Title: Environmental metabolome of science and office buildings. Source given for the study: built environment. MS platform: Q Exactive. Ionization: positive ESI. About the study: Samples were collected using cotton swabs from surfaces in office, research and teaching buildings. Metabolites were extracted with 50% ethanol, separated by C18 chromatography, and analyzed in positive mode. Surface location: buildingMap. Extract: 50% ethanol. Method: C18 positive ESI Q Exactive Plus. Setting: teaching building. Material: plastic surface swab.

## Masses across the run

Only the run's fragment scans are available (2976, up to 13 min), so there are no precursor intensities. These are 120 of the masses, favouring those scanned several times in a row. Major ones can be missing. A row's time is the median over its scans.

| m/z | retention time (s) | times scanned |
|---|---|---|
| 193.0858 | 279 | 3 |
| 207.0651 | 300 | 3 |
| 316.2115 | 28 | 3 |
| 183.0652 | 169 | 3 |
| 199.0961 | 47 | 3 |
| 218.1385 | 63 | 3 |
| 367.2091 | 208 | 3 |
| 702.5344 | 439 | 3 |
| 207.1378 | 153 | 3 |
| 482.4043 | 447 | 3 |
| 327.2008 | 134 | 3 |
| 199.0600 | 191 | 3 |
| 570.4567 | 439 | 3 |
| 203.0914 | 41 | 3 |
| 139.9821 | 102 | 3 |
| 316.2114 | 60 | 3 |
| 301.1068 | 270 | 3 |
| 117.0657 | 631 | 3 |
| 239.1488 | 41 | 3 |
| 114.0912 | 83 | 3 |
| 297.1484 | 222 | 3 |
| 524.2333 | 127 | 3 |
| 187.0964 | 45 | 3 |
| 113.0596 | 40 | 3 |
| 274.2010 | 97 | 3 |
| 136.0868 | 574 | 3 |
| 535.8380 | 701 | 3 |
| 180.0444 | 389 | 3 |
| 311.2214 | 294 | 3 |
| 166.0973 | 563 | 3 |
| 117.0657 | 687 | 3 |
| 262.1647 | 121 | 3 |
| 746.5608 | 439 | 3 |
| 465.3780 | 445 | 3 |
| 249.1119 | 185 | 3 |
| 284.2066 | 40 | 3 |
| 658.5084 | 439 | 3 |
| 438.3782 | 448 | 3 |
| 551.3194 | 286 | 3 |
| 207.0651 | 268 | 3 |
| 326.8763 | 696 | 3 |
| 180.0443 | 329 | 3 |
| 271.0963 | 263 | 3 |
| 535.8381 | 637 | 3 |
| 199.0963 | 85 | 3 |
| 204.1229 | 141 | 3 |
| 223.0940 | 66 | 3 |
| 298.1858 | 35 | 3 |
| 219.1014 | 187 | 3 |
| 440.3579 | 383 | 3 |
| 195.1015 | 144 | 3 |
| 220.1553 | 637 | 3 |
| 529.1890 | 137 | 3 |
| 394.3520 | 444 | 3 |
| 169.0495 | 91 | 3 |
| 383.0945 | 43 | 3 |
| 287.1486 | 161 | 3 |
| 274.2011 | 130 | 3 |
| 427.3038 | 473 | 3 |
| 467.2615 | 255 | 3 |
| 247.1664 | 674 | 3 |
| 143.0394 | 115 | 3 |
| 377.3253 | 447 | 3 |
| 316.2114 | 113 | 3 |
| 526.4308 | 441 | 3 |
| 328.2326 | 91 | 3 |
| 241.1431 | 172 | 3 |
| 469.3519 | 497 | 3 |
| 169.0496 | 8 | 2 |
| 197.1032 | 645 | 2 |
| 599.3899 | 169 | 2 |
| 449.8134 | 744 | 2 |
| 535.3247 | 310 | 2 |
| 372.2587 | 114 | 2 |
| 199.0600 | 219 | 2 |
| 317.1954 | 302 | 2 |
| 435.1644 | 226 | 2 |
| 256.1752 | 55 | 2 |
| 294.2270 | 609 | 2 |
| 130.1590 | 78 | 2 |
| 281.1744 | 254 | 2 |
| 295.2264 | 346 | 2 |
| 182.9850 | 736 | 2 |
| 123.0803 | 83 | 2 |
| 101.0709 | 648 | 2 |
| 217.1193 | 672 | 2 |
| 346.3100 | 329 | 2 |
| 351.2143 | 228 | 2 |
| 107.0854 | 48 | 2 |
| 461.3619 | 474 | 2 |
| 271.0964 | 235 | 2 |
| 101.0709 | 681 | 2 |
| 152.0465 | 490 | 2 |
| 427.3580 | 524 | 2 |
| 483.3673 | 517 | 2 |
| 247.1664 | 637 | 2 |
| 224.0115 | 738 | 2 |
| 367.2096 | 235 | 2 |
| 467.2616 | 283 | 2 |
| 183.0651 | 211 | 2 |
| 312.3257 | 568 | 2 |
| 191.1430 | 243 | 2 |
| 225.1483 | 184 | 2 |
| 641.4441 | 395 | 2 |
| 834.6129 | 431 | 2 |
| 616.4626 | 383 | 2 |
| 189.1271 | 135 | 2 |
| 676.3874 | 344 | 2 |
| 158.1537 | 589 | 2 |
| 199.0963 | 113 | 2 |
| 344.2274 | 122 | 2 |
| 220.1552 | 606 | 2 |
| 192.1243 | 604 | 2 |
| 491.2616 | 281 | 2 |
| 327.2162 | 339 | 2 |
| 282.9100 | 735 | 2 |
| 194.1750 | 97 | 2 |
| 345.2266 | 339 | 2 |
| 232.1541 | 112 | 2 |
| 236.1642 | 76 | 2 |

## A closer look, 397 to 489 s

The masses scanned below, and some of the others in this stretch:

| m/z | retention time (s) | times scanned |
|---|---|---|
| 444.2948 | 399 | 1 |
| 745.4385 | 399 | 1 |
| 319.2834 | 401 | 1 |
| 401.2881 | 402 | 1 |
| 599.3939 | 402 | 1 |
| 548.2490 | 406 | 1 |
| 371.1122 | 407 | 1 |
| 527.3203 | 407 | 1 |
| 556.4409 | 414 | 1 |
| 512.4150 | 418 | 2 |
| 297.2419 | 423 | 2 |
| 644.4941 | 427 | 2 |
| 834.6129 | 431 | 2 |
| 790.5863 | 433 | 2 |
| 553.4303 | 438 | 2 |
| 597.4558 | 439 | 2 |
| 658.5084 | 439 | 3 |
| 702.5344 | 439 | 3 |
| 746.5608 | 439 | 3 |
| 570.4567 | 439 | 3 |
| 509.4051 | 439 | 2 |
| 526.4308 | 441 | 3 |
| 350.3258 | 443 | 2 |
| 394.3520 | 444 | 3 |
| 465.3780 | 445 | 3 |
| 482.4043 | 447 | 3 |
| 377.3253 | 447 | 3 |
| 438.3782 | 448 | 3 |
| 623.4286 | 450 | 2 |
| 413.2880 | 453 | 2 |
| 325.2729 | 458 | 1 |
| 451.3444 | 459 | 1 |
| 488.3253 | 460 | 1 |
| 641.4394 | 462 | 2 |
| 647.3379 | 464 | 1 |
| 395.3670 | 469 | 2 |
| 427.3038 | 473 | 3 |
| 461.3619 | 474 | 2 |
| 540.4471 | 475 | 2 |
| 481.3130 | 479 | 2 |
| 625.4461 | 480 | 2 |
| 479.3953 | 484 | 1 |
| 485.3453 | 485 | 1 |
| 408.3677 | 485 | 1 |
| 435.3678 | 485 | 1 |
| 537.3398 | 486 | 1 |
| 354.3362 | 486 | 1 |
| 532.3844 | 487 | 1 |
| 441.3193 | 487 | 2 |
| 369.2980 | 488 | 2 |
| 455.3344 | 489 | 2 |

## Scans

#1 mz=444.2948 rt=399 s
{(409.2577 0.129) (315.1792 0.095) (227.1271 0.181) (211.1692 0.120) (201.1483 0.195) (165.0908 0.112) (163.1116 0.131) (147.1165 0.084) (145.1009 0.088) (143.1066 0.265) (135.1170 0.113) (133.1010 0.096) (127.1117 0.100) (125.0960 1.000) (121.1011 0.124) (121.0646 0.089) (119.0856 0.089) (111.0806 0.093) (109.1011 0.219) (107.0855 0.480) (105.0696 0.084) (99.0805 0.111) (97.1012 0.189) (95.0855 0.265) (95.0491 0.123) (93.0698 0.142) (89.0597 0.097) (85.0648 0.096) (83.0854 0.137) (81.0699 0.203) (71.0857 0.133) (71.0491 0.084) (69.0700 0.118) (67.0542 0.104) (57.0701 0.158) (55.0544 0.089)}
C23H42NO7+; most likely C23H38O7 as [M+NH4]+. No structure assigned. Estimated probability 0.94.
Peak assignments: 55.0544 = C4H7+ | 57.0701 = C4H9+ | 67.0542 = C5H7+ | 69.0700 = C5H9+ | 71.0491 = C4H7O+ | 71.0857 = C5H11+ | 81.0699 = C6H9+ | 83.0854 = C6H11+ | 85.0648 = C5H9O+ | 89.0597 = C4H9O2+ | 93.0698 = C7H9+ | 95.0491 = C6H7O+ | 95.0855 = C7H11+ | 97.1012 = C7H13+ | 99.0805 = C6H11O+ | 105.0696 = C8H9+ | 107.0855 = C8H11+ | 109.1011 = C8H13+ | 111.0806 = C7H11O+ | 119.0856 = C9H11+ | 121.0646 = C8H9O+ | 121.1011 = C9H13+ | 127.1117 = C8H15O+ | 133.1010 = C10H13+ | 135.1170 = C10H15+ | 143.1066 = C8H15O2+ | 145.1009 = C11H13+ | 147.1165 = C11H15+ | 163.1116 = C11H15O+ | 165.0908 = C10H13O2+ | 201.1483 = C11H21O3+ | 211.1692 = C13H23O2+ | 227.1271 = C12H19O4+ | 315.1792 = C16H27O6+ | 409.2577 = C23H37O6+ (H2O + NH3 lost)

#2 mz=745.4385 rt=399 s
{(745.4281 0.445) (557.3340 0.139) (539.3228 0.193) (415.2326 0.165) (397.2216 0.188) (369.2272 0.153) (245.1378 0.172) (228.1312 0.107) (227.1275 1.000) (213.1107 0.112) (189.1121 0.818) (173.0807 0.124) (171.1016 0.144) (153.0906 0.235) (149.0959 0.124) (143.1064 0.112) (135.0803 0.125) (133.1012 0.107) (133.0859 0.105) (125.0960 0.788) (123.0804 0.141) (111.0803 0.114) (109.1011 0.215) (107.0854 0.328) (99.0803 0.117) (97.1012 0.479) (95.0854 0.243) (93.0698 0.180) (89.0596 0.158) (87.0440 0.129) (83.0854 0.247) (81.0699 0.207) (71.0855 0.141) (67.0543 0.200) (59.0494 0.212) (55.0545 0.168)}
C38H65O14+; most likely C38H64O14 as [M+H]+. No structure assigned. Estimated probability 0.95.
Peak assignments: 55.0545 = C4H7+ | 59.0494 = C3H7O+ | 67.0543 = C5H7+ | 71.0855 = C5H11+ | 81.0699 = C6H9+ | 83.0854 = C6H11+ | 87.0440 = C4H7O2+ | 89.0596 = C4H9O2+ | 93.0698 = C7H9+ | 95.0854 = C7H11+ | 97.1012 = C7H13+ | 99.0803 = C6H11O+ | 107.0854 = C8H11+ | 109.1011 = C8H13+ | 111.0803 = C7H11O+ | 123.0804 = C8H11O+ | 133.0859 = C6H13O3+ | 133.1012 = C10H13+ | 135.0803 = C9H11O+ | 143.1064 = C8H15O2+ | 149.0959 = C10H13O+ | 153.0906 = C9H13O2+ | 171.1016 = C9H15O3+ | 173.0807 = C8H13O4+ | 189.1121 = C9H17O4+ | 227.1275 = C12H19O4+ | 245.1378 = C12H21O5+ | 369.2272 = C20H33O6+ | 397.2216 = C21H33O7+ | 415.2326 = C21H35O8+ | 745.4281 = C38H65O14+ precursor

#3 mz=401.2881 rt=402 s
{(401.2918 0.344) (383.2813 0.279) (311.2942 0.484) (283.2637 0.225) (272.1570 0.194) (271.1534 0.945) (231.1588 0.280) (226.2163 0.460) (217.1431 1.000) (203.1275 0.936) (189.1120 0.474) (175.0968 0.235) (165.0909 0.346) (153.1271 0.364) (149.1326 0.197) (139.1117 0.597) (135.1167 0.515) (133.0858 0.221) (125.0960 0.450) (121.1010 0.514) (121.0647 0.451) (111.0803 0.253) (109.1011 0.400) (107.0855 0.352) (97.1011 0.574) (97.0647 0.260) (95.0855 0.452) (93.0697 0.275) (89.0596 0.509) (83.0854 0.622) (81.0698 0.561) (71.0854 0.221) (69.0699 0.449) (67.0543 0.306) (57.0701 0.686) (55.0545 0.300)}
Formula only (level 4): ion C22H41O6+; adduct uncertain.
Peak assignments: 55.0545 = C4H7+ | 57.0701 = C4H9+ | 67.0543 = C5H7+ | 69.0699 = C5H9+ | 71.0854 = C5H11+ | 81.0698 = C6H9+ | 83.0854 = C6H11+ | 93.0697 = C7H9+ | 95.0855 = C7H11+ | 97.0647 = C6H9O+ | 97.1011 = C7H13+ | 107.0855 = C8H11+ | 109.1011 = C8H13+ | 111.0803 = C7H11O+ | 121.0647 = C8H9O+ | 121.1010 = C9H13+ | 135.1167 = C10H15+ | 139.1117 = C9H15O+ | 149.1326 = C11H17+ | 153.1271 = C10H17O+ | 165.0909 = C10H13O2+ | 175.0968 = C8H15O4+ | 189.1120 = C9H17O4+ | 203.1275 = C10H19O4+ | 217.1431 = C11H21O4+ | 231.1588 = C12H23O4+ | 271.1534 = C14H23O5+ | 283.2637 = C18H35O2+ | 311.2942 = C20H39O2+ (C2H2O4 lost) | 401.2918 = C22H41O6+ precursor

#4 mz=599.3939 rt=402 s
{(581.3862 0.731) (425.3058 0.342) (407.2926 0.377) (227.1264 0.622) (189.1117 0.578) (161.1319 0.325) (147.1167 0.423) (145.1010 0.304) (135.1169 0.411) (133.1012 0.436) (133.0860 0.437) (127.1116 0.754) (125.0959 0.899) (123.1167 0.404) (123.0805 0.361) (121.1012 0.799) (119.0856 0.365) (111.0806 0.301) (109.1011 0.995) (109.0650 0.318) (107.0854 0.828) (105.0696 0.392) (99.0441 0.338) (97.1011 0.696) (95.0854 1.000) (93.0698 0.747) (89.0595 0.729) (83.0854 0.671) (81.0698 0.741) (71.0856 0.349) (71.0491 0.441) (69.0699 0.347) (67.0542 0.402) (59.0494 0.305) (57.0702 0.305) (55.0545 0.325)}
Small ions: 161.1319 C12H17+, 147.1167 C11H15+, 145.1010 C11H13+, 135.1169 C10H15+, 133.1012 C10H13+, 133.0860 C6H13O3+, 127.1116 C8H15O+, 123.1167 C9H15+, 123.0805 C8H11O+, 121.1012 C9H13+, 119.0856 C9H11+, 111.0806 C7H11O+, 109.1011 C8H13+, 109.0650 C7H9O+, 107.0854 C8H11+, 105.0696 C8H9+, 99.0441 C5H7O2+, 97.1011 C7H13+, 95.0854 C7H11+, 93.0698 C7H9+, 89.0595 C4H9O2+, 83.0854 C6H11+, 81.0698 C6H9+, 71.0856 C5H11+, 71.0491 C4H7O+, 69.0699 C5H9+, 67.0542 C5H7+, 59.0494 C3H7O+, 57.0702 C4H9+, 55.0545 C4H7+. Possible markers: 133.0860 (polyethylene glycol unit), 89.0595 (polyethylene glycol unit). Formula: undetermined. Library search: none.

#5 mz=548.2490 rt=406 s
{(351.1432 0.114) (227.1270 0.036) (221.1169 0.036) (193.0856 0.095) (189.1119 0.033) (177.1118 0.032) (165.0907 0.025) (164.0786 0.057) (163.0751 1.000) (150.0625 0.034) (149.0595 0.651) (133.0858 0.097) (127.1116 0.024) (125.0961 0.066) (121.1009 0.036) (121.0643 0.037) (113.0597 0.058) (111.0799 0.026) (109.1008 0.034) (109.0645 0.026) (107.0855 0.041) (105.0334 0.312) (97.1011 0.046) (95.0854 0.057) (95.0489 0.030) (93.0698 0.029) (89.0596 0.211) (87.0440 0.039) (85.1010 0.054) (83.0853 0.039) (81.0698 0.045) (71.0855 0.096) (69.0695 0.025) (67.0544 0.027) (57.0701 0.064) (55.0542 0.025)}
C28H38NO10+; most likely C28H34O10 as [M+NH4]+. No structure assigned. This scan alone may not settle the call. Estimated probability 0.90.
Peak assignments: 57.0701 = C4H9+ | 71.0855 = C5H11+ | 81.0698 = C6H9+ | 85.1010 = C6H13+ | 89.0596 = C4H9O2+ | 95.0854 = C7H11+ | 97.1011 = C7H13+ | 105.0334 = C7H5O+ | 107.0855 = C8H11+ | 113.0597 = C6H9O2+ | 133.0858 = C6H13O3+ | 149.0595 = C9H9O2+ | 163.0751 = C10H11O2+ | 193.0856 = C11H13O3+ | 351.1432 = C18H23O7+

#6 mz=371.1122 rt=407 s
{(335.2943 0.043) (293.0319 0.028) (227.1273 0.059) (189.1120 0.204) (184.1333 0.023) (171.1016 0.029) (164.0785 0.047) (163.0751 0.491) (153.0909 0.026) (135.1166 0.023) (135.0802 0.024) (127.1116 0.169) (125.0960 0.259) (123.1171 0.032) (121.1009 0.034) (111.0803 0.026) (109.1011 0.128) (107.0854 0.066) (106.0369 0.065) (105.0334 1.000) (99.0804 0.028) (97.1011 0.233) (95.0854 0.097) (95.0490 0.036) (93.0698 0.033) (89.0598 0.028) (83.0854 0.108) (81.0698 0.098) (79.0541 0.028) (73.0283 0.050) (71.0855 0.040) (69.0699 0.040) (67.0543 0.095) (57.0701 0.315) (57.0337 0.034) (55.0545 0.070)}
Formula only (level 4): ion C20H19O7+; adduct uncertain.
Peak assignments: 55.0545 = C4H7+ | 57.0701 = C4H9+ | 67.0543 = C5H7+ | 69.0699 = C5H9+ | 71.0855 = C5H11+ | 73.0283 = C3H5O2+ | 81.0698 = C6H9+ | 83.0854 = C6H11+ | 95.0854 = C7H11+ | 105.0334 = C7H5O+ | 107.0854 = C8H11+ | 109.1011 = C8H13+ | 163.0751 = C10H11O2+

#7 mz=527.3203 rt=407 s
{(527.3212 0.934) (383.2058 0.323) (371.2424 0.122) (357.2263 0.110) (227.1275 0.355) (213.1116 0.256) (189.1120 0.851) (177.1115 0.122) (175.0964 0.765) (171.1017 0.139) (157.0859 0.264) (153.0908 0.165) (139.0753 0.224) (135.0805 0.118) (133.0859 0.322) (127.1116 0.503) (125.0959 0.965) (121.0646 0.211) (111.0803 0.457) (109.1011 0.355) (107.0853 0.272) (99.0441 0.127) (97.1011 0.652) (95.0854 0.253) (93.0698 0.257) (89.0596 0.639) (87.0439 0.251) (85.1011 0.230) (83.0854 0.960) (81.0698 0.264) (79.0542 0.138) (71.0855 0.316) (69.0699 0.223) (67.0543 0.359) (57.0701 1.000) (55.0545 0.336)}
Tentative composition C28H47O9+. Another ion of the same compound would help confirm this. Estimated probability 0.77.
Peak assignments: 55.0545 = C4H7+ | 57.0701 = C4H9+ | 67.0543 = C5H7+ | 69.0699 = C5H9+ | 71.0855 = C5H11+ | 79.0542 = C6H7+ | 81.0698 = C6H9+ | 83.0854 = C6H11+ | 85.1011 = C6H13+ | 87.0439 = C4H7O2+ | 89.0596 = C4H9O2+ | 93.0698 = C7H9+ | 95.0854 = C7H11+ | 97.1011 = C7H13+ | 99.0441 = C5H7O2+ | 107.0853 = C8H11+ | 109.1011 = C8H13+ | 111.0803 = C7H11O+ | 121.0646 = C8H9O+ | 127.1116 = C8H15O+ | 133.0859 = C6H13O3+ | 135.0805 = C9H11O+ | 139.0753 = C8H11O2+ | 153.0908 = C9H13O2+ | 157.0859 = C8H13O3+ | 171.1017 = C9H15O3+ | 175.0964 = C8H15O4+ | 177.1115 = C8H17O4+ | 189.1120 = C9H17O4+ | 213.1116 = C11H17O4+ | 227.1275 = C12H19O4+ | 357.2263 = C19H33O6+ | 371.2424 = C20H35O6+ | 383.2058 = C20H31O7+ | 527.3212 = C28H47O9+ precursor

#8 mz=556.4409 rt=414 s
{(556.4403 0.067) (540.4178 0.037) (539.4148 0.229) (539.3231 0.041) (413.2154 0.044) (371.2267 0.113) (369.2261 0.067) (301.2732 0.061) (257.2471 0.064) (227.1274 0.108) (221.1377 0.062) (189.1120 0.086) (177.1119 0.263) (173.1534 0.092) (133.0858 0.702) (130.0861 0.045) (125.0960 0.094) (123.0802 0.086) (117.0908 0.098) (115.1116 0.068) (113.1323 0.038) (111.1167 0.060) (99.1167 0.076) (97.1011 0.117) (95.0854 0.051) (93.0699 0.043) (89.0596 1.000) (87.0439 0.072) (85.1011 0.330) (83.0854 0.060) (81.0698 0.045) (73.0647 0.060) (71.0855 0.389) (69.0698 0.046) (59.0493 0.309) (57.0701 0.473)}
Level 3: related to the [M+NH4]+ ion of Polidocanol, CCCCCCCCCCCCOCCOCCOCCOCCOCCOCCOCCOCCOCCO, with -C2H4O (-44.0262 Da). Likely C28H58O9, observed as [M+NH4]+. The formula is firmer than the structure.
Peak assignments: 57.0701 = C4H9+ | 69.0698 = C5H9+ | 71.0855 = C5H11+ | 73.0647 = C4H9O+ | 83.0854 = C6H11+ | 85.1011 = C6H13+ | 87.0439 = C4H7O2+ | 89.0596 = C4H9O2+ | 97.1011 = C7H13+ | 99.1167 = C7H15+ | 111.1167 = C8H15+ | 113.1323 = C8H17+ | 117.0908 = C6H13O2+ | 133.0858 = C6H13O3+ | 177.1119 = C8H17O4+ | 221.1377 = C10H21O5+ | 257.2471 = C16H33O2+ | 301.2732 = C18H37O3+ | 371.2267 = C16H35O9+ | 539.4148 = C28H59O9+ (NH3 lost) | 556.4403 = C28H62NO9+ precursor

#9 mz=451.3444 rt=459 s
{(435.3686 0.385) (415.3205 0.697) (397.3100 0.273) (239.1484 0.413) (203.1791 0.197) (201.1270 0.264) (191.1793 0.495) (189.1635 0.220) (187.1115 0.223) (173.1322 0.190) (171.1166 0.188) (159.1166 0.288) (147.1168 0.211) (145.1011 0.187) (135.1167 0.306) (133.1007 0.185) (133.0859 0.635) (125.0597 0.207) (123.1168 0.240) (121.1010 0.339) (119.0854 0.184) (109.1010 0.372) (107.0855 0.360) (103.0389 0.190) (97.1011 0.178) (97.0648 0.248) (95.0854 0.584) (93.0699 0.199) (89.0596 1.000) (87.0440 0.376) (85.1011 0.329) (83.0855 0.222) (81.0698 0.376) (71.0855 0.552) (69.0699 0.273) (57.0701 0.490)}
Small ions: 173.1322 C13H17+, 171.1166 C13H15+, 159.1166 C12H15+, 147.1168 C11H15+, 145.1011 C11H13+, 135.1167 C10H15+, 133.1007 C10H13+, 133.0859 C6H13O3+, 125.0597 C7H9O2+, 123.1168 C9H15+, 121.1010 C9H13+, 119.0854 C9H11+, 109.1010 C8H13+, 107.0855 C8H11+, 103.0389 C4H7O3+, 97.1011 C7H13+, 97.0648 C6H9O+, 95.0854 C7H11+, 93.0699 C7H9+, 89.0596 C4H9O2+, 87.0440 C4H7O2+, 85.1011 C6H13+, 83.0855 C6H11+, 81.0698 C6H9+, 71.0855 C5H11+, 69.0699 C5H9+, 57.0701 C4H9+. Possible markers: 133.0859 (polyethylene glycol unit), 89.0596 (polyethylene glycol unit). Formula: undetermined. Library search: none.

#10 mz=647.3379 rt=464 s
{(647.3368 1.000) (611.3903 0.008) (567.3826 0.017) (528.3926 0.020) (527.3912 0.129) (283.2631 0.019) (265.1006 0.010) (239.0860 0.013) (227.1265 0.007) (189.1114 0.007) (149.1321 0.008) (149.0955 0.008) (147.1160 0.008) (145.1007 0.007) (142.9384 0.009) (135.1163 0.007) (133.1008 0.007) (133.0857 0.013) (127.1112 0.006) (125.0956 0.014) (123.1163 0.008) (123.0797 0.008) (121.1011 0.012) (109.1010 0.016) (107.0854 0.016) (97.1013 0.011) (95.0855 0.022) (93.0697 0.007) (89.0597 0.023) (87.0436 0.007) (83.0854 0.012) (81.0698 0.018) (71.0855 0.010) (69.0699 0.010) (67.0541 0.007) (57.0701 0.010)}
Neutral losses: SO3 to 567.3826. Small ions: 149.1321 C11H17+, 149.0955 C10H13O+, 145.1007 C11H13+, 135.1163 C10H15+, 133.1008 C10H13+, 133.0857 C6H13O3+, 123.1163 C9H15+, 121.1011 C9H13+, 109.1010 C8H13+, 107.0854 C8H11+, 97.1013 C7H13+, 95.0855 C7H11+, 93.0697 C7H9+, 89.0597 C4H9O2+, 87.0436 C4H7O2+, 83.0854 C6H11+, 81.0698 C6H9+, 71.0855 C5H11+, 69.0699 C5H9+, 67.0541 C5H7+, 57.0701 C4H9+. Possible markers: 89.0597 (polyethylene glycol unit). Formula: undetermined. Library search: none.

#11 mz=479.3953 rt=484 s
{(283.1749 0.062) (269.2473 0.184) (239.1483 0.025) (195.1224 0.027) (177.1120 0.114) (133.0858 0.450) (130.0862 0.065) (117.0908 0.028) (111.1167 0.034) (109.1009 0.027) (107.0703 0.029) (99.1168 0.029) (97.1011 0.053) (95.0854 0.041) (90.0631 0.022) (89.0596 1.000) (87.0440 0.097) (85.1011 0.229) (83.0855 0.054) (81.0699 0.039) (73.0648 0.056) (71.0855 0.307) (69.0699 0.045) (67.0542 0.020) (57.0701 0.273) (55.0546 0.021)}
Tentatively 3,6,9,12,15,18-Hexaoxadotriacontan-1-ol, CCCCCCCCCCCCCCOCCOCCOCCOCCOCCOCCO or a related isomer (C26H54O7, [M+H]+). Estimated probability 0.65.
Peak assignments: 57.0701 = C4H9+ | 69.0699 = C5H9+ | 71.0855 = C5H11+ | 73.0648 = C4H9O+ | 83.0855 = C6H11+ | 85.1011 = C6H13+ | 87.0440 = C4H7O2+ | 95.0854 = C7H11+ | 97.1011 = C7H13+ | 283.1749 = C12H27O7+

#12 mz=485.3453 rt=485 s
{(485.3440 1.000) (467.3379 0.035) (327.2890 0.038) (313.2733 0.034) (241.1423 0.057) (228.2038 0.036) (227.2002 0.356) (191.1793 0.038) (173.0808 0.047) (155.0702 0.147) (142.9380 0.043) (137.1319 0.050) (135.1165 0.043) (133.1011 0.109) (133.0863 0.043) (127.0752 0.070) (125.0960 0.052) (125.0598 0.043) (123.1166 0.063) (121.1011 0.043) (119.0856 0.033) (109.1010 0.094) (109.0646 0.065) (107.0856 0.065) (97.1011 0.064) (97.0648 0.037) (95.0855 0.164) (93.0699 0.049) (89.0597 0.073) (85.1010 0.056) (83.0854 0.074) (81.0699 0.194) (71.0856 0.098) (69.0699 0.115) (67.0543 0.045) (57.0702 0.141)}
Tentative composition C25H50NaO7+. Another ion of the same compound would help confirm this. Estimated probability 0.68.
Peak assignments: 57.0702 = C4H9+ | 67.0543 = C5H7+ | 69.0699 = C5H9+ | 71.0856 = C5H11+ | 81.0699 = C6H9+ | 83.0854 = C6H11+ | 85.1010 = C6H13+ | 93.0699 = C7H9+ | 95.0855 = C7H11+ | 97.0648 = C6H9O+ | 97.1011 = C7H13+ | 107.0856 = C8H11+ | 109.0646 = C7H9O+ | 109.1010 = C8H13+ | 119.0856 = C9H11+ | 121.1011 = C9H13+ | 123.1166 = C9H15+ | 125.0598 = C7H9O2+ | 127.0752 = C7H11O2+ | 133.1011 = C10H13+ | 135.1165 = C10H15+ | 137.1319 = C10H17+ | 155.0702 = C8H11O3+ | 173.0808 = C8H13O4+ | 191.1793 = C14H23+ | 227.2002 = C14H27O2+ | 241.1423 = C13H21O4+ | 313.2733 = C19H37O3+ | 327.2890 = C20H39O3+ | 485.3440 = C25H50NaO7+ precursor

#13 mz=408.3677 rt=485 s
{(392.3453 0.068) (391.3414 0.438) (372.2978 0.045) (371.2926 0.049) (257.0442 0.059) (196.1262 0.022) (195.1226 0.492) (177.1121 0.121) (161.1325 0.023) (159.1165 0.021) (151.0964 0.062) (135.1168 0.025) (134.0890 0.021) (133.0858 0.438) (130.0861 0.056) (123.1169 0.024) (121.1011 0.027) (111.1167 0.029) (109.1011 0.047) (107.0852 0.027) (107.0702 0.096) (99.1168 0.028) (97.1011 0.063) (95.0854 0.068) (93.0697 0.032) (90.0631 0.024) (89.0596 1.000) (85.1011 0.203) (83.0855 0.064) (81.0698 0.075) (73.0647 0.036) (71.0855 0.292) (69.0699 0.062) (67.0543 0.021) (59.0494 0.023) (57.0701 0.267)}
Tentatively 2-[2-[2-(2-tetradecoxyethoxy)ethoxy]ethoxy]ethanol, CCCCCCCCCCCCCCOCCOCCOCCOCCO or a related isomer (C22H46O5, [M+NH4]+). Estimated probability 0.67.
Peak assignments: 57.0701 = C4H9+ | 69.0699 = C5H9+ | 71.0855 = C5H11+ | 81.0698 = C6H9+ | 83.0855 = C6H11+ | 85.1011 = C6H13+ | 95.0854 = C7H11+ | 97.1011 = C7H13+ | 107.0702 = C4H11O3+ | 109.1011 = C8H13+ | 151.0964 = C6H15O4+ | 195.1226 = C8H19O5+ | 391.3414 = C22H47O5+ (NH3 lost)

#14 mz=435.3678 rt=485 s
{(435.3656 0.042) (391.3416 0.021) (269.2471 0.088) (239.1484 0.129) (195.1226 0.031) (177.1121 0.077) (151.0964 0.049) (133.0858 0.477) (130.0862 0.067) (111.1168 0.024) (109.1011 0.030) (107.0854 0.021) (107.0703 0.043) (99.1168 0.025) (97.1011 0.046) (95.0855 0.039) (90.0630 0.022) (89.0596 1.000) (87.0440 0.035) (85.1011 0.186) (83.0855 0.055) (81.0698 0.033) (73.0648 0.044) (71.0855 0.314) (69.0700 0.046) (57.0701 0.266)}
Tentatively CCCCCCCCCCCCCCOCCOCCOCCOCCOCCO or a related isomer (C24H50O6, [M+H]+). Estimated probability 0.53.
Peak assignments: 57.0701 = C4H9+ | 69.0700 = C5H9+ | 71.0855 = C5H11+ | 73.0648 = C4H9O+ | 83.0855 = C6H11+ | 85.1011 = C6H13+ | 97.1011 = C7H13+ | 107.0703 = C4H11O3+ | 151.0964 = C6H15O4+ | 239.1484 = C10H23O6+ | 435.3656 = C24H51O6+ precursor

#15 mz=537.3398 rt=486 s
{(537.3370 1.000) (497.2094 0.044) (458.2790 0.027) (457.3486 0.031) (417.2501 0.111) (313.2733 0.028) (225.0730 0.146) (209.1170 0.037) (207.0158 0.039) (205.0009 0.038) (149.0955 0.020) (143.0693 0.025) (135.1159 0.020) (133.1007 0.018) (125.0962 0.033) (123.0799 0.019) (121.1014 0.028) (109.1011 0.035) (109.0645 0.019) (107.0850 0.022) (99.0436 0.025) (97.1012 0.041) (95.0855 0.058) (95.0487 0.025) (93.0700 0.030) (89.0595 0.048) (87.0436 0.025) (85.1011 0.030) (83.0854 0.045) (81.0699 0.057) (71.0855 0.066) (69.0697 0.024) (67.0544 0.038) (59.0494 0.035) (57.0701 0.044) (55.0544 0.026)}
Small ions: 149.0955 C10H13O+, 133.1007 C10H13+, 123.0799 C8H11O+, 121.1014 C9H13+, 109.1011 C8H13+, 109.0645 C7H9O+, 107.0850 C8H11+, 99.0436 C5H7O2+, 97.1012 C7H13+, 95.0855 C7H11+, 95.0487 C6H7O+, 93.0700 C7H9+, 89.0595 C4H9O2+, 87.0436 C4H7O2+, 85.1011 C6H13+, 83.0854 C6H11+, 81.0699 C6H9+, 71.0855 C5H11+, 69.0697 C5H9+, 67.0544 C5H7+, 59.0494 C3H7O+, 57.0701 C4H9+, 55.0544 C4H7+. Possible markers: 89.0595 (polyethylene glycol unit). Formula: undetermined. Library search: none.

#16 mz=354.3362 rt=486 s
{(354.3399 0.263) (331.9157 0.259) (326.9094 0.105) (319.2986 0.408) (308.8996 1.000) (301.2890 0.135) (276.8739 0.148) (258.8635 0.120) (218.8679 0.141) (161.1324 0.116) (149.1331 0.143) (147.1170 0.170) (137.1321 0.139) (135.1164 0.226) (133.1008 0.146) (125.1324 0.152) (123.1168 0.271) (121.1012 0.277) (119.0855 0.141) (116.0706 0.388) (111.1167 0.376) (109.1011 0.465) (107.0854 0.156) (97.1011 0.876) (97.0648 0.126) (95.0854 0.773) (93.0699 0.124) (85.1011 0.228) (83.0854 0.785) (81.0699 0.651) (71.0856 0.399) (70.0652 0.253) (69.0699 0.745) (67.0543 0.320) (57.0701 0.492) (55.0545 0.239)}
Composition C22H44NO2+; not identified further. Estimated probability 1.00.
Peak assignments: 55.0545 = C4H7+ | 57.0701 = C4H9+ | 67.0543 = C5H7+ | 69.0699 = C5H9+ | 70.0652 = C4H8N+ | 71.0856 = C5H11+ | 81.0699 = C6H9+ | 83.0854 = C6H11+ | 85.1011 = C6H13+ | 93.0699 = C7H9+ | 95.0854 = C7H11+ | 97.0648 = C6H9O+ | 97.1011 = C7H13+ | 107.0854 = C8H11+ | 109.1011 = C8H13+ | 111.1167 = C8H15+ | 116.0706 = C5H10NO2+ | 119.0855 = C9H11+ | 121.1012 = C9H13+ | 123.1168 = C9H15+ | 125.1324 = C9H17+ | 133.1008 = C10H13+ | 135.1164 = C10H15+ | 137.1321 = C10H17+ | 147.1170 = C11H15+ | 149.1331 = C11H17+ | 161.1324 = C12H17+ | 301.2890 = C22H37+ (2 H2O + NH3 lost) | 319.2986 = C22H39O+ (H2O + NH3 lost) | 354.3399 = C22H44NO2+ precursor

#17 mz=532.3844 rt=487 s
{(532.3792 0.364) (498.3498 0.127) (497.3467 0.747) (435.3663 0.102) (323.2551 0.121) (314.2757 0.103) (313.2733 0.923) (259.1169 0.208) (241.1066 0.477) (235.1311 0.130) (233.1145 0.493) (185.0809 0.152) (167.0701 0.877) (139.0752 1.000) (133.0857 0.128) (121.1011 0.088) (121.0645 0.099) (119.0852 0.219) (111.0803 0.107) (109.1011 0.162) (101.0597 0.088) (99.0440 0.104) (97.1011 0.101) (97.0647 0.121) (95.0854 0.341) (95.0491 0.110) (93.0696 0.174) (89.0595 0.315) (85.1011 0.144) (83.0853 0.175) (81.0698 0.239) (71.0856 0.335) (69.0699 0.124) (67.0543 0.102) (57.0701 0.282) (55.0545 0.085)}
Tentative composition C28H54NO8+.
Peak assignments: 55.0545 = C4H7+ | 57.0701 = C4H9+ | 67.0543 = C5H7+ | 69.0699 = C5H9+ | 71.0856 = C5H11+ | 81.0698 = C6H9+ | 83.0853 = C6H11+ | 85.1011 = C6H13+ | 93.0696 = C7H9+ | 95.0491 = C6H7O+ | 95.0854 = C7H11+ | 97.0647 = C6H9O+ | 97.1011 = C7H13+ | 99.0440 = C5H7O2+ | 101.0597 = C5H9O2+ | 109.1011 = C8H13+ | 111.0803 = C7H11O+ | 119.0852 = C9H11+ | 121.0645 = C8H9O+ | 121.1011 = C9H13+ | 139.0752 = C8H11O2+ | 167.0701 = C9H11O3+ | 185.0809 = C9H13O4+ | 241.1066 = C12H17O5+ | 259.1169 = C12H19O6+ | 313.2733 = C19H37O3+ | 435.3663 = C24H51O6+ (C4H3NO2 lost) | 497.3467 = C28H49O7+ (H2O + NH3 lost) | 532.3792 = C28H54NO8+ precursor

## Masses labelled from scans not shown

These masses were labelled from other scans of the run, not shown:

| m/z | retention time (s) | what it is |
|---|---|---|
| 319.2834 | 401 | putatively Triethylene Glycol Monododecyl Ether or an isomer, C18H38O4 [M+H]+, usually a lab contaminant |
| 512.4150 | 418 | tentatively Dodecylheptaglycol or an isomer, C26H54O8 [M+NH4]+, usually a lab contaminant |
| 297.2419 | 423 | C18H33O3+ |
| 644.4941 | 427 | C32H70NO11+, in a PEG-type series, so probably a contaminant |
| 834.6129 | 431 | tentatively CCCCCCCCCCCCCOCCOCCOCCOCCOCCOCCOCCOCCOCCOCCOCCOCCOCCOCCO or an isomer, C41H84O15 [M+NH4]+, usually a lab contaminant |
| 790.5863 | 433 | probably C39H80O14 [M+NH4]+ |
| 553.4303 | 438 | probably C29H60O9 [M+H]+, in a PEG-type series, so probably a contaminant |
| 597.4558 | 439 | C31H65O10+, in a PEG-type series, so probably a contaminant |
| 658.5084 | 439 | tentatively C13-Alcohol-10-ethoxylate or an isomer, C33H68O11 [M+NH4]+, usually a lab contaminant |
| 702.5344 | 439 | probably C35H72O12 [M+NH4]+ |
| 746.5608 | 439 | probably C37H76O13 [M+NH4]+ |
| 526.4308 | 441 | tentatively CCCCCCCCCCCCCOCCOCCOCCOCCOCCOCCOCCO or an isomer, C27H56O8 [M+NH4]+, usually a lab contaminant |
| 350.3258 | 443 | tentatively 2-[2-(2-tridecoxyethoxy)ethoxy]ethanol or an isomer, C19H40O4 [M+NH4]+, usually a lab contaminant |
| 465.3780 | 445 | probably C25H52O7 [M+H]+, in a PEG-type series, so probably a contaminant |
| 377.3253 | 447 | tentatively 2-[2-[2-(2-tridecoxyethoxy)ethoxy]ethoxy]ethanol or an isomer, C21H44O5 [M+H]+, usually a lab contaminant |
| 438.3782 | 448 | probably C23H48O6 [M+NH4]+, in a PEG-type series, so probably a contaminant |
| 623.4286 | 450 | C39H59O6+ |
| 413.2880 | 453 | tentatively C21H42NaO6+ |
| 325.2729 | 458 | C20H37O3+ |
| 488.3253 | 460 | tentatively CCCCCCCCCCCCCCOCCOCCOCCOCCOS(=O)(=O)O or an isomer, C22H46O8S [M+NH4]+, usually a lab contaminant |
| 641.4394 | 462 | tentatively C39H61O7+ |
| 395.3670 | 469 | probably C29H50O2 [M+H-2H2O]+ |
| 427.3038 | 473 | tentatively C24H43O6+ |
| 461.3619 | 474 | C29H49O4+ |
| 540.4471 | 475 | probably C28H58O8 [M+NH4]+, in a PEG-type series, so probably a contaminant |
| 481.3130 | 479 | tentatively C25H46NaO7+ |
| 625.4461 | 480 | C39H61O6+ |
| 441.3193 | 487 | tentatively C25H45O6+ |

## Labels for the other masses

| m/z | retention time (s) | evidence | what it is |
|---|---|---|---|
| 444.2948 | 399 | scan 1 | probably C23H38O7 [M+NH4]+ |
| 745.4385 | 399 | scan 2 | probably C38H64O14 [M+H]+ |
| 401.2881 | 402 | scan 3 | C22H41O6+ |
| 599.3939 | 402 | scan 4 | unknown |
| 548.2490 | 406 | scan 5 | probably C28H34O10 [M+NH4]+ |
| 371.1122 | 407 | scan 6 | C20H19O7+ |
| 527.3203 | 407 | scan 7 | tentatively C28H47O9+ |
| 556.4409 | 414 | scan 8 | probably C28H58O9 [M+NH4]+, in a PEG-type series, so probably a contaminant |
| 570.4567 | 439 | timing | probably [M+NH4]+ of the molecule that gives 553.4303 (C29H60O9), in a PEG-type series, so probably a contaminant |
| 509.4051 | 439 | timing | probably [M+H]+ of the molecule that gives 526.4308 (tentatively CCCCCCCCCCCCCOCCOCCOCCOCCOCCOCCOCCO or an isomer), usually a lab contaminant |
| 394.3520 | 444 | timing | probably [M+NH4]+ of the molecule that gives 377.3253 (C21H44O5), usually a lab contaminant |
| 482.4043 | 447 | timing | probably [M+NH4]+ of the molecule that gives 465.3780 (C25H52O7), in a PEG-type series, so probably a contaminant |
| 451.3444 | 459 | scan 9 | unknown |
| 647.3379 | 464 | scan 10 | unknown |
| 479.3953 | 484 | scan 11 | tentatively 3,6,9,12,15,18-Hexaoxadotriacontan-1-ol or an isomer, C26H54O7 [M+H]+, usually a lab contaminant |
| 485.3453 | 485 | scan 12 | tentatively C25H50NaO7+ |
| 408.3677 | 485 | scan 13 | tentatively 2-[2-[2-(2-tetradecoxyethoxy)ethoxy]ethoxy]ethanol or an isomer, C22H46O5 [M+NH4]+, usually a lab contaminant |
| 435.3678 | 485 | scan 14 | tentatively CCCCCCCCCCCCCCOCCOCCOCCOCCOCCO or an isomer, C24H50O6 [M+H]+, usually a lab contaminant |
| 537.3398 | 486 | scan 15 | unknown |
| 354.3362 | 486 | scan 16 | C22H44NO2+ |
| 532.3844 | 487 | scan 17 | tentatively C28H54NO8+ |
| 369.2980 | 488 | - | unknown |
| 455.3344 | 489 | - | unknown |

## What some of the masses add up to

- At 438 s, 2 masses probably come from one molecule, C29H60O9, in a PEG-type series, so probably a contaminant: 553.4303 [M+H]+ and 570.4567 [M+NH4]+.
- At 441 s, 2 masses probably come from one molecule, tentatively CCCCCCCCCCCCCOCCOCCOCCOCCOCCOCCOCCO or an isomer (C27H56O8), usually a lab contaminant: 526.4308 [M+NH4]+ and 509.4051 [M+H]+.
- At 445 s, 2 masses probably come from one molecule, C25H52O7, in a PEG-type series, so probably a contaminant: 465.3780 [M+H]+ and 482.4043 [M+NH4]+.
- At 447 s, 2 masses probably come from one molecule, tentatively 2-[2-[2-(2-tridecoxyethoxy)ethoxy]ethoxy]ethanol or an isomer (C21H44O5), usually a lab contaminant: 377.3253 [M+H]+ and 394.3520 [M+NH4]+.